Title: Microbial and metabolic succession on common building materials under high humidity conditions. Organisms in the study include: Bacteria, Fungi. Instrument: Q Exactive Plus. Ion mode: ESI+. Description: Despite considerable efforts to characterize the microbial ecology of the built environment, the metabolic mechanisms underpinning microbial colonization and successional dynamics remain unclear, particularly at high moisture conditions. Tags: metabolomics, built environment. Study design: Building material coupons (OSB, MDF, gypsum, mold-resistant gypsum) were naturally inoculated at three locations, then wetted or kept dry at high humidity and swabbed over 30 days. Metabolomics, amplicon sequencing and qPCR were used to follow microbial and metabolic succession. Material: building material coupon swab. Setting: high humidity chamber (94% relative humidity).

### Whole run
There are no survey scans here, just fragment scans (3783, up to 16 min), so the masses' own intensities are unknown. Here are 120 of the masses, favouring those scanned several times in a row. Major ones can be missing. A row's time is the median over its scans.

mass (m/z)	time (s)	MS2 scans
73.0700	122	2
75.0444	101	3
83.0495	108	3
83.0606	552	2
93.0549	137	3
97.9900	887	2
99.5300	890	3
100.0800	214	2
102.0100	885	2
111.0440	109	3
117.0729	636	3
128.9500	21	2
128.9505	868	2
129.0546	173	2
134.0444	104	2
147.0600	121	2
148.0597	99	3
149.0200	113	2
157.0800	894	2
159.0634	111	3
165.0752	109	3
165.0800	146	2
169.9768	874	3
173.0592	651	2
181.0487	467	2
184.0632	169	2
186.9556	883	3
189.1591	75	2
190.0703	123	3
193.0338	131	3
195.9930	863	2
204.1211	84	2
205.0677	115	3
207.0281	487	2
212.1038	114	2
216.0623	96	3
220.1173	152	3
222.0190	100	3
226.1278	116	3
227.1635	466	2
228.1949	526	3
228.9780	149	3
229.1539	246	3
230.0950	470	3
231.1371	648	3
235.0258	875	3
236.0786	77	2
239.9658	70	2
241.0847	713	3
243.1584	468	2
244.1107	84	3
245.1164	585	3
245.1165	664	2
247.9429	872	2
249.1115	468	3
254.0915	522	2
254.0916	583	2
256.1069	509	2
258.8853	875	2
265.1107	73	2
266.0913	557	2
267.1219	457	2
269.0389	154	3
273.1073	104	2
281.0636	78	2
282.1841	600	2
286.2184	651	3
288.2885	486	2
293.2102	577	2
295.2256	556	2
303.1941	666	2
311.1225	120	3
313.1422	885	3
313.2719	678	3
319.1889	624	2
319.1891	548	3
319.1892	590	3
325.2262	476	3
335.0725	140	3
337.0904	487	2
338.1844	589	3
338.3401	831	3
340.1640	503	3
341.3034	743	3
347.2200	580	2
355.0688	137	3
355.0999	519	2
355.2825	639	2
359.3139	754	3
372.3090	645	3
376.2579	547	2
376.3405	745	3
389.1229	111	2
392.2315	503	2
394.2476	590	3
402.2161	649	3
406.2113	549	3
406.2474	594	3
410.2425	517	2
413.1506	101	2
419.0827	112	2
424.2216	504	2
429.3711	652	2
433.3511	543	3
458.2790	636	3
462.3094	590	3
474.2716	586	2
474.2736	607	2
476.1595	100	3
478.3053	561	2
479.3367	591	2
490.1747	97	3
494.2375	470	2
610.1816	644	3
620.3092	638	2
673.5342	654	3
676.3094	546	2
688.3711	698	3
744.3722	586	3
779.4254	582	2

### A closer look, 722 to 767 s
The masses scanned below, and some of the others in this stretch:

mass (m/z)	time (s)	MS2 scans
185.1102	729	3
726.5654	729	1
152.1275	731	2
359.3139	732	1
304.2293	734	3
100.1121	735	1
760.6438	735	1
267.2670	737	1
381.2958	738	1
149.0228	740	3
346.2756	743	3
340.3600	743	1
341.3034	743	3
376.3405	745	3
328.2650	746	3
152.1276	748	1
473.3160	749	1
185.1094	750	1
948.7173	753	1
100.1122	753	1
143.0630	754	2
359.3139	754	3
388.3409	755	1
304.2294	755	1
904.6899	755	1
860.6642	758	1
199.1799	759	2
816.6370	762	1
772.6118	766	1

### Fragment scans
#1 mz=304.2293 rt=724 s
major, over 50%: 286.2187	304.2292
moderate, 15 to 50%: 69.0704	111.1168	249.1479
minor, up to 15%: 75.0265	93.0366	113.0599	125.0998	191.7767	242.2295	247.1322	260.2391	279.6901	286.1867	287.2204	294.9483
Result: Losses from the precursor: H2O to 286.2187. Small ions: 111.1168 C8H15+, 69.0704 C5H9+. Formula: undetermined. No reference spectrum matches.

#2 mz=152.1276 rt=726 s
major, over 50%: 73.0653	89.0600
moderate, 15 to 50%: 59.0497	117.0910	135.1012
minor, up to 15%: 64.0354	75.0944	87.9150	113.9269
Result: [M+NH4]+ of C6H14O3, probably 2-(2-Ethoxyethoxy)ethanol, CCOCCOCCO. (p = 0.81). Class: Organooxygen compounds.
Peak formulas, by exact mass:
  59.0497 = C3H7O+
  73.0653 = C4H9O+
  89.0600 = C4H9O2+
  117.0910 = C6H13O2+ loss of H2O + NH3
  135.1012 = C6H15O3+ loss of NH3
Possible structures for C6H14O3 [M+NH4]+ (probability):
  81% 2-(2-Ethoxyethoxy)ethanol, CCOCCOCCO
  19% other

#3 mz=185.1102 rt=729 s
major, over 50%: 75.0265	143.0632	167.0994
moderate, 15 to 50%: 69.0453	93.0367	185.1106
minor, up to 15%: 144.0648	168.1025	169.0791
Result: Losses from the precursor: H2O to 167.0994, C3H6 to 143.0632. Small ions: 69.0453 C3H5N2+. Formula: undetermined. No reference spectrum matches.

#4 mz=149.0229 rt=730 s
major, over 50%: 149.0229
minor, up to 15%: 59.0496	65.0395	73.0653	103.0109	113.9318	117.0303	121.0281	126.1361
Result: Ion formula C8H5O3+; adduct and structure open.

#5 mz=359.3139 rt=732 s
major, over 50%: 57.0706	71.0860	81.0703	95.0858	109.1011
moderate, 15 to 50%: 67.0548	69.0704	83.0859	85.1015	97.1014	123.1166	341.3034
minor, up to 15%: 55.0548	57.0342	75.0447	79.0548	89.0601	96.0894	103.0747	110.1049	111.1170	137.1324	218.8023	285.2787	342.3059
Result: Lipid MG 18:0 (C21H42O4, [M+H]+), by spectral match. Class: monoacylglycerol.
Peak formulas, by exact mass:
  55.0548 = C4H7+
  57.0342 = C3H5O+
  57.0706 = C4H9+
  67.0548 = C5H7+
  69.0704 = C5H9+
  71.0860 = C5H11+
  75.0447 = C3H7O2+
  81.0703 = C6H9+
  83.0859 = C6H11+
  85.1015 = C6H13+
  95.0858 = C7H11+
  97.1014 = C7H13+
  103.0747 = C5H11O2+
  109.1011 = C8H13+
  111.1170 = C8H15+
  123.1166 = C9H15+
  137.1324 = C10H17+
  285.2787 = C18H37O2+ loss of C3H6O2
  341.3034 = C21H41O3+ loss of H2O

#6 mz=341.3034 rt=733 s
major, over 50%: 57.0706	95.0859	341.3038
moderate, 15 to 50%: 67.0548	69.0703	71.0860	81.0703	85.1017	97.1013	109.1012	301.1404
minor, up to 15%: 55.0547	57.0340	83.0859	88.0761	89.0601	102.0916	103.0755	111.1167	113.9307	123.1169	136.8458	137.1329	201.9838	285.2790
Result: Ion formula C21H41O3+; adduct and structure open. (p = 1.00). Class: Glycerolipids.
Peak formulas, by exact mass:
  55.0547 = C4H7+
  57.0340 = C3H5O+
  57.0706 = C4H9+
  67.0548 = C5H7+
  69.0703 = C5H9+
  71.0860 = C5H11+
  81.0703 = C6H9+
  83.0859 = C6H11+
  85.1017 = C6H13+
  95.0859 = C7H11+
  97.1013 = C7H13+
  103.0755 = C5H11O2+
  109.1012 = C8H13+
  111.1167 = C8H15+
  123.1169 = C9H15+
  137.1329 = C10H17+
  285.2790 = C18H37O2+ loss of C3H4O
  341.3038 = precursor

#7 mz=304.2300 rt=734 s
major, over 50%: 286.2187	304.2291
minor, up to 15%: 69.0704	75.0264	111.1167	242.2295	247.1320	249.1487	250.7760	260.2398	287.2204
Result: Small ions: 111.1167 C8H15+, 69.0704 C5H9+. Tentative formulas, best first: C16H34NO2S+ 0.36. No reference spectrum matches.

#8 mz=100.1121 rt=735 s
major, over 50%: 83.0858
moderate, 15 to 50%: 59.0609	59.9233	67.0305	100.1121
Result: Ion formula C6H14N+; adduct and structure open. (p = 0.95).
Peak formulas, by exact mass:
  83.0858 = C6H11+ loss of NH3
  100.1121 = precursor

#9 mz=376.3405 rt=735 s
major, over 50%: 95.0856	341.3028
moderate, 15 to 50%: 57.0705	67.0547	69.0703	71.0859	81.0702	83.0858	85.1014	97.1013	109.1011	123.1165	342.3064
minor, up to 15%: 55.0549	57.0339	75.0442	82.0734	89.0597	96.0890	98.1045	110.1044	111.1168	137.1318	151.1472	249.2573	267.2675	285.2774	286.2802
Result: [M+NH4]+ of C21H42O4. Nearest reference: MG 18:0; the fit is partial.
Peak formulas, by exact mass:
  71.0859 = C5H11+
  75.0442 = C3H7O2+
  81.0702 = C6H9+
  83.0858 = C6H11+
  85.1014 = C6H13+
  95.0856 = C7H11+
  97.1013 = C7H13+
  109.1011 = C8H13+
  111.1168 = C8H15+
  123.1165 = C9H15+
  137.1318 = C10H17+
  151.1472 = C11H19+
  249.2573 = C18H33+
  267.2675 = C18H35O+
  285.2774 = C18H37O2+ loss of C3H9NO2
  341.3028 = C21H41O3+ loss of H2O + NH3

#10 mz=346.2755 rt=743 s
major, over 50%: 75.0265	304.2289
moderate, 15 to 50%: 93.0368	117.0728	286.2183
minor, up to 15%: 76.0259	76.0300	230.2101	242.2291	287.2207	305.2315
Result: Losses from the precursor: C3H6 to 304.2289. Tentative formulas, best first: C19H40NO2S+ 0.12. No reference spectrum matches.

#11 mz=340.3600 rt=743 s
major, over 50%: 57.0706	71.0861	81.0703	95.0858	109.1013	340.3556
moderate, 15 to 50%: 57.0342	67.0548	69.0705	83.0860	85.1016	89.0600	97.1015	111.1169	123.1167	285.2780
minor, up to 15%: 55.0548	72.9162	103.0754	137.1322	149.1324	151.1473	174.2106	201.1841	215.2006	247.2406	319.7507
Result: Small ions: 137.1322 C10H17+, 123.1167 C9H15+, 111.1169 C8H15+, 109.1013 C8H13+, 103.0754 C5H11O2+, 97.1015 C7H13+, 95.0858 C7H11+, 89.0600 C4H9O2+, 85.1016 C6H13+, 83.0860 C6H11+, 81.0703 C6H9+, 71.0861 C5H11+, 69.0705 C5H9+, 67.0548 C5H7+, 57.0706 C4H9+, 57.0342 C3H5O+, 55.0548 C4H7+. Formula: undetermined. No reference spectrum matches.

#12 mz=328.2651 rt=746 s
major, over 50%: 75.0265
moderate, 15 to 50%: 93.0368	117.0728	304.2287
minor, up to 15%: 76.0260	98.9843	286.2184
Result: Tentative formulas, best first: C19H38NOS+ 0.40. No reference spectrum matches.

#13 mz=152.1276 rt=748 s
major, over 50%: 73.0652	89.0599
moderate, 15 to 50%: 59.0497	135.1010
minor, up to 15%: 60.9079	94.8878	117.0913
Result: [M+NH4]+ of C6H14O3, probably 2-(2-Ethoxyethoxy)ethanol, CCOCCOCCO. (p = 0.81). Class: Organooxygen compounds.
Peak formulas, by exact mass:
  59.0497 = C3H7O+
  73.0652 = C4H9O+
  89.0599 = C4H9O2+
  117.0913 = C6H13O2+ loss of H2O + NH3
  135.1010 = C6H15O3+ loss of NH3
Possible structures for C6H14O3 [M+NH4]+ (probability):
  81% 2-(2-Ethoxyethoxy)ethanol, CCOCCOCCO
  19% other

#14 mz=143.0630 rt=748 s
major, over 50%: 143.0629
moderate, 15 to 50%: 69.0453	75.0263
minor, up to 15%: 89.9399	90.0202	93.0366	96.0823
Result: Tentative composition C6H11N2S+. (p = 0.54).
Peak formulas, by exact mass:
  69.0453 = C3H5N2+ loss of C3H6S
  75.0263 = C3H7S+ loss of C3H4N2
  143.0629 = precursor
Possible structures for C6H10N2S [M+H]+ (probability):
  39% 3-imidazol-1-ylpropane-1-thiol, SCCCn1ccnc1
  61% other

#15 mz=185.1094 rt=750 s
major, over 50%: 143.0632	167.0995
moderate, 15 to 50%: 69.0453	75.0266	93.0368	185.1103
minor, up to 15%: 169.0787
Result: Losses from the precursor: H2O to 167.0995, C3H6 to 143.0632. Small ions: 69.0453 C3H5N2+. Formula: undetermined. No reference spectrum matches.

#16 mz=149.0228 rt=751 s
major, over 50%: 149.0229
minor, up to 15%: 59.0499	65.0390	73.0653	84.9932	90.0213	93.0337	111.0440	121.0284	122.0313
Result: Ion formula C8H5O3+; adduct and structure open. Possibly formed in the source.

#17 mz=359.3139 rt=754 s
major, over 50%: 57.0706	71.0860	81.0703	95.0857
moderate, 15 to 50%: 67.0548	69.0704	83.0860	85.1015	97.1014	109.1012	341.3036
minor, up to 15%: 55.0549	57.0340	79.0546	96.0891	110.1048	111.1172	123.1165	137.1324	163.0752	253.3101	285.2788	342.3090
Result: MG 18:0, C21H42O4, [M+H]+ (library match).
Peak formulas, by exact mass:
  55.0549 = C4H7+
  57.0340 = C3H5O+
  57.0706 = C4H9+
  67.0548 = C5H7+
  69.0704 = C5H9+
  71.0860 = C5H11+
  81.0703 = C6H9+
  83.0860 = C6H11+
  85.1015 = C6H13+
  95.0857 = C7H11+
  97.1014 = C7H13+
  109.1012 = C8H13+
  111.1172 = C8H15+
  123.1165 = C9H15+
  137.1324 = C10H17+
  285.2788 = C18H37O2+ loss of C3H6O2
  341.3036 = C21H41O3+ loss of H2O

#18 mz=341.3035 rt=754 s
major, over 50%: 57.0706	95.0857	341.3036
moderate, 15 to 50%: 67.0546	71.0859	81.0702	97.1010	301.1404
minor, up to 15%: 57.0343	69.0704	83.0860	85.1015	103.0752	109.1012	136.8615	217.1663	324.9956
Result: This mass peaks at the same time as that of scan 9, and together they fit one molecule, C21H42O4, as [M+NH4]+ there and [M+H-H2O]+ here. Probably MG 18:0, C21H42O4, as [M+H-H2O]+. (p = 0.78).
Peak formulas, by exact mass:
  57.0343 = C3H5O+
  57.0706 = C4H9+
  67.0546 = C5H7+
  69.0704 = C5H9+
  71.0859 = C5H11+
  81.0702 = C6H9+
  83.0860 = C6H11+
  85.1015 = C6H13+
  95.0857 = C7H11+
  97.1010 = C7H13+
  103.0752 = C5H11O2+
  109.1012 = C8H13+
  341.3036 = precursor

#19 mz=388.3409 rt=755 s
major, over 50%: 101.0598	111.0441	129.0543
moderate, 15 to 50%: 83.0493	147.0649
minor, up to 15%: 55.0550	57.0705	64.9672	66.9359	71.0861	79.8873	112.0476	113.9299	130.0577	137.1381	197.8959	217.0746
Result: Ion formula C22H46NO4+; adduct and structure open. (p = 1.00). Class: Fatty Acyls.
Peak formulas, by exact mass:
  57.0705 = C4H9+
  71.0861 = C5H11+
  83.0493 = C5H7O+
  101.0598 = C5H9O2+
  111.0441 = C6H7O2+
  129.0543 = C6H9O3+
  147.0649 = C6H11O4+

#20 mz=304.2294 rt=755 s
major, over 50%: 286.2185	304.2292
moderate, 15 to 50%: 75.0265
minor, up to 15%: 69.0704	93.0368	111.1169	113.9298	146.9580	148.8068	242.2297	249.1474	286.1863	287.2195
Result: Losses from the precursor: H2O to 286.2185. Small ions: 111.1169 C8H15+, 69.0704 C5H9+. Tentative formulas, best first: C16H34NO2S+ 0.46. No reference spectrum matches.

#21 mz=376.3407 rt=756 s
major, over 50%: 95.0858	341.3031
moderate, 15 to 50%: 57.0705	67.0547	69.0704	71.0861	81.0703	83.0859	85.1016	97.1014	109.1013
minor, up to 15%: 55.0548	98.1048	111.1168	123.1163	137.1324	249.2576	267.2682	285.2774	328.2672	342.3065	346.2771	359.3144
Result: Appears at about the same time as scan 18, and the two masses fit one molecule, C21H42O4, as [M+H-H2O]+ there and [M+NH4]+ here. C21H42O4, [M+NH4]+: MG 18:0 or an isomer (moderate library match). Compound class: monoacylglycerol.
Peak formulas, by exact mass:
  71.0861 = C5H11+
  81.0703 = C6H9+
  83.0859 = C6H11+
  85.1016 = C6H13+
  95.0858 = C7H11+
  97.1014 = C7H13+
  109.1013 = C8H13+
  111.1168 = C8H15+
  123.1163 = C9H15+
  137.1324 = C10H17+
  249.2576 = C18H33+
  267.2682 = C18H35O+
  285.2774 = C18H37O2+ loss of C3H9NO2
  341.3031 = C21H41O3+ loss of H2O + NH3

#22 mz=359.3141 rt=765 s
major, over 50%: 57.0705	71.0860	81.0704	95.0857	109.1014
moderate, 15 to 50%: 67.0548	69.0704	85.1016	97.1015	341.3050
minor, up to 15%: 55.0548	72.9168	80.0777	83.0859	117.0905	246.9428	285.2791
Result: [M+H]+ of MG 18:0, C21H42O4; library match, given at the level the spectrum supports.
Peak formulas, by exact mass:
  55.0548 = C4H7+
  57.0705 = C4H9+
  67.0548 = C5H7+
  69.0704 = C5H9+
  71.0860 = C5H11+
  81.0704 = C6H9+
  83.0859 = C6H11+
  85.1016 = C6H13+
  95.0857 = C7H11+
  97.1015 = C7H13+
  109.1014 = C8H13+
  341.3050 = C21H41O3+ loss of H2O

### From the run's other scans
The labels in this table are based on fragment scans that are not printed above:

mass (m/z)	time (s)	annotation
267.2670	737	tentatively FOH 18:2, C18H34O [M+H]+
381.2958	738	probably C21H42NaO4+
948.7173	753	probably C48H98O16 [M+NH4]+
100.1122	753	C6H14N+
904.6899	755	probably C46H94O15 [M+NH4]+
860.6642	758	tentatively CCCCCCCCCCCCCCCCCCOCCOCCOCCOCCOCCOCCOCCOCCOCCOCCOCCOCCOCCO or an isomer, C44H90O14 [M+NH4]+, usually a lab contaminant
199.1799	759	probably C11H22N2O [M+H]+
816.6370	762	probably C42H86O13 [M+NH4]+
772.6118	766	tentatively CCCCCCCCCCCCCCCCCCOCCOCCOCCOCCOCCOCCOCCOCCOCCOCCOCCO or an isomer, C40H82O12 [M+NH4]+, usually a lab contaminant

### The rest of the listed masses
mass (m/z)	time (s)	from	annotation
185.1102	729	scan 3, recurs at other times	not assigned (perhaps background, or a peak's tail)
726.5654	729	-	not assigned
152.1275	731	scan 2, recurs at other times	likely 2-(2-Ethoxyethoxy)ethanol, C6H14O3 [M+NH4]+, usually a lab contaminant (perhaps background, or a peak's tail)
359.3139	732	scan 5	putatively MG 18:0, C21H42O4 [M+H]+
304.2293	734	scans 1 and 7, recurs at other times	not assigned (perhaps background, or a peak's tail)
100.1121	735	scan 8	C6H14N+
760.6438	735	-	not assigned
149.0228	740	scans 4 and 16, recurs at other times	probably C8H5O3+ (perhaps background, or a peak's tail)
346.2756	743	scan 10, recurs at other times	not assigned (perhaps background, or a peak's tail)
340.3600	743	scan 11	not assigned
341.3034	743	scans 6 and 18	likely MG 18:0, C21H42O4 [M+H-H2O]+
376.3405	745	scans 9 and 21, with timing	probably [M+NH4]+ of the molecule that gives 341.3034 (likely MG 18:0)
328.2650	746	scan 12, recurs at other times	not assigned (perhaps background, or a peak's tail)
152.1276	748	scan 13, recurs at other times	likely 2-(2-Ethoxyethoxy)ethanol, C6H14O3 [M+NH4]+, usually a lab contaminant (perhaps background, or a peak's tail)
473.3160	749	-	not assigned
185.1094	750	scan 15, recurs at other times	not assigned (perhaps background, or a peak's tail)
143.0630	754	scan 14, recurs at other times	tentatively C6H11N2S+ (perhaps background, or a peak's tail)
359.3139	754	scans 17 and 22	putatively MG 18:0, C21H42O4 [M+H]+
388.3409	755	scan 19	C22H46NO4+
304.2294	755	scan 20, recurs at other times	not assigned (perhaps background, or a peak's tail)

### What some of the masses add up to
- At 743 s, 2 masses probably come from one molecule, likely MG 18:0 (C21H42O4): 341.3034 [M+H-H2O]+ and 376.3405 [M+NH4]+.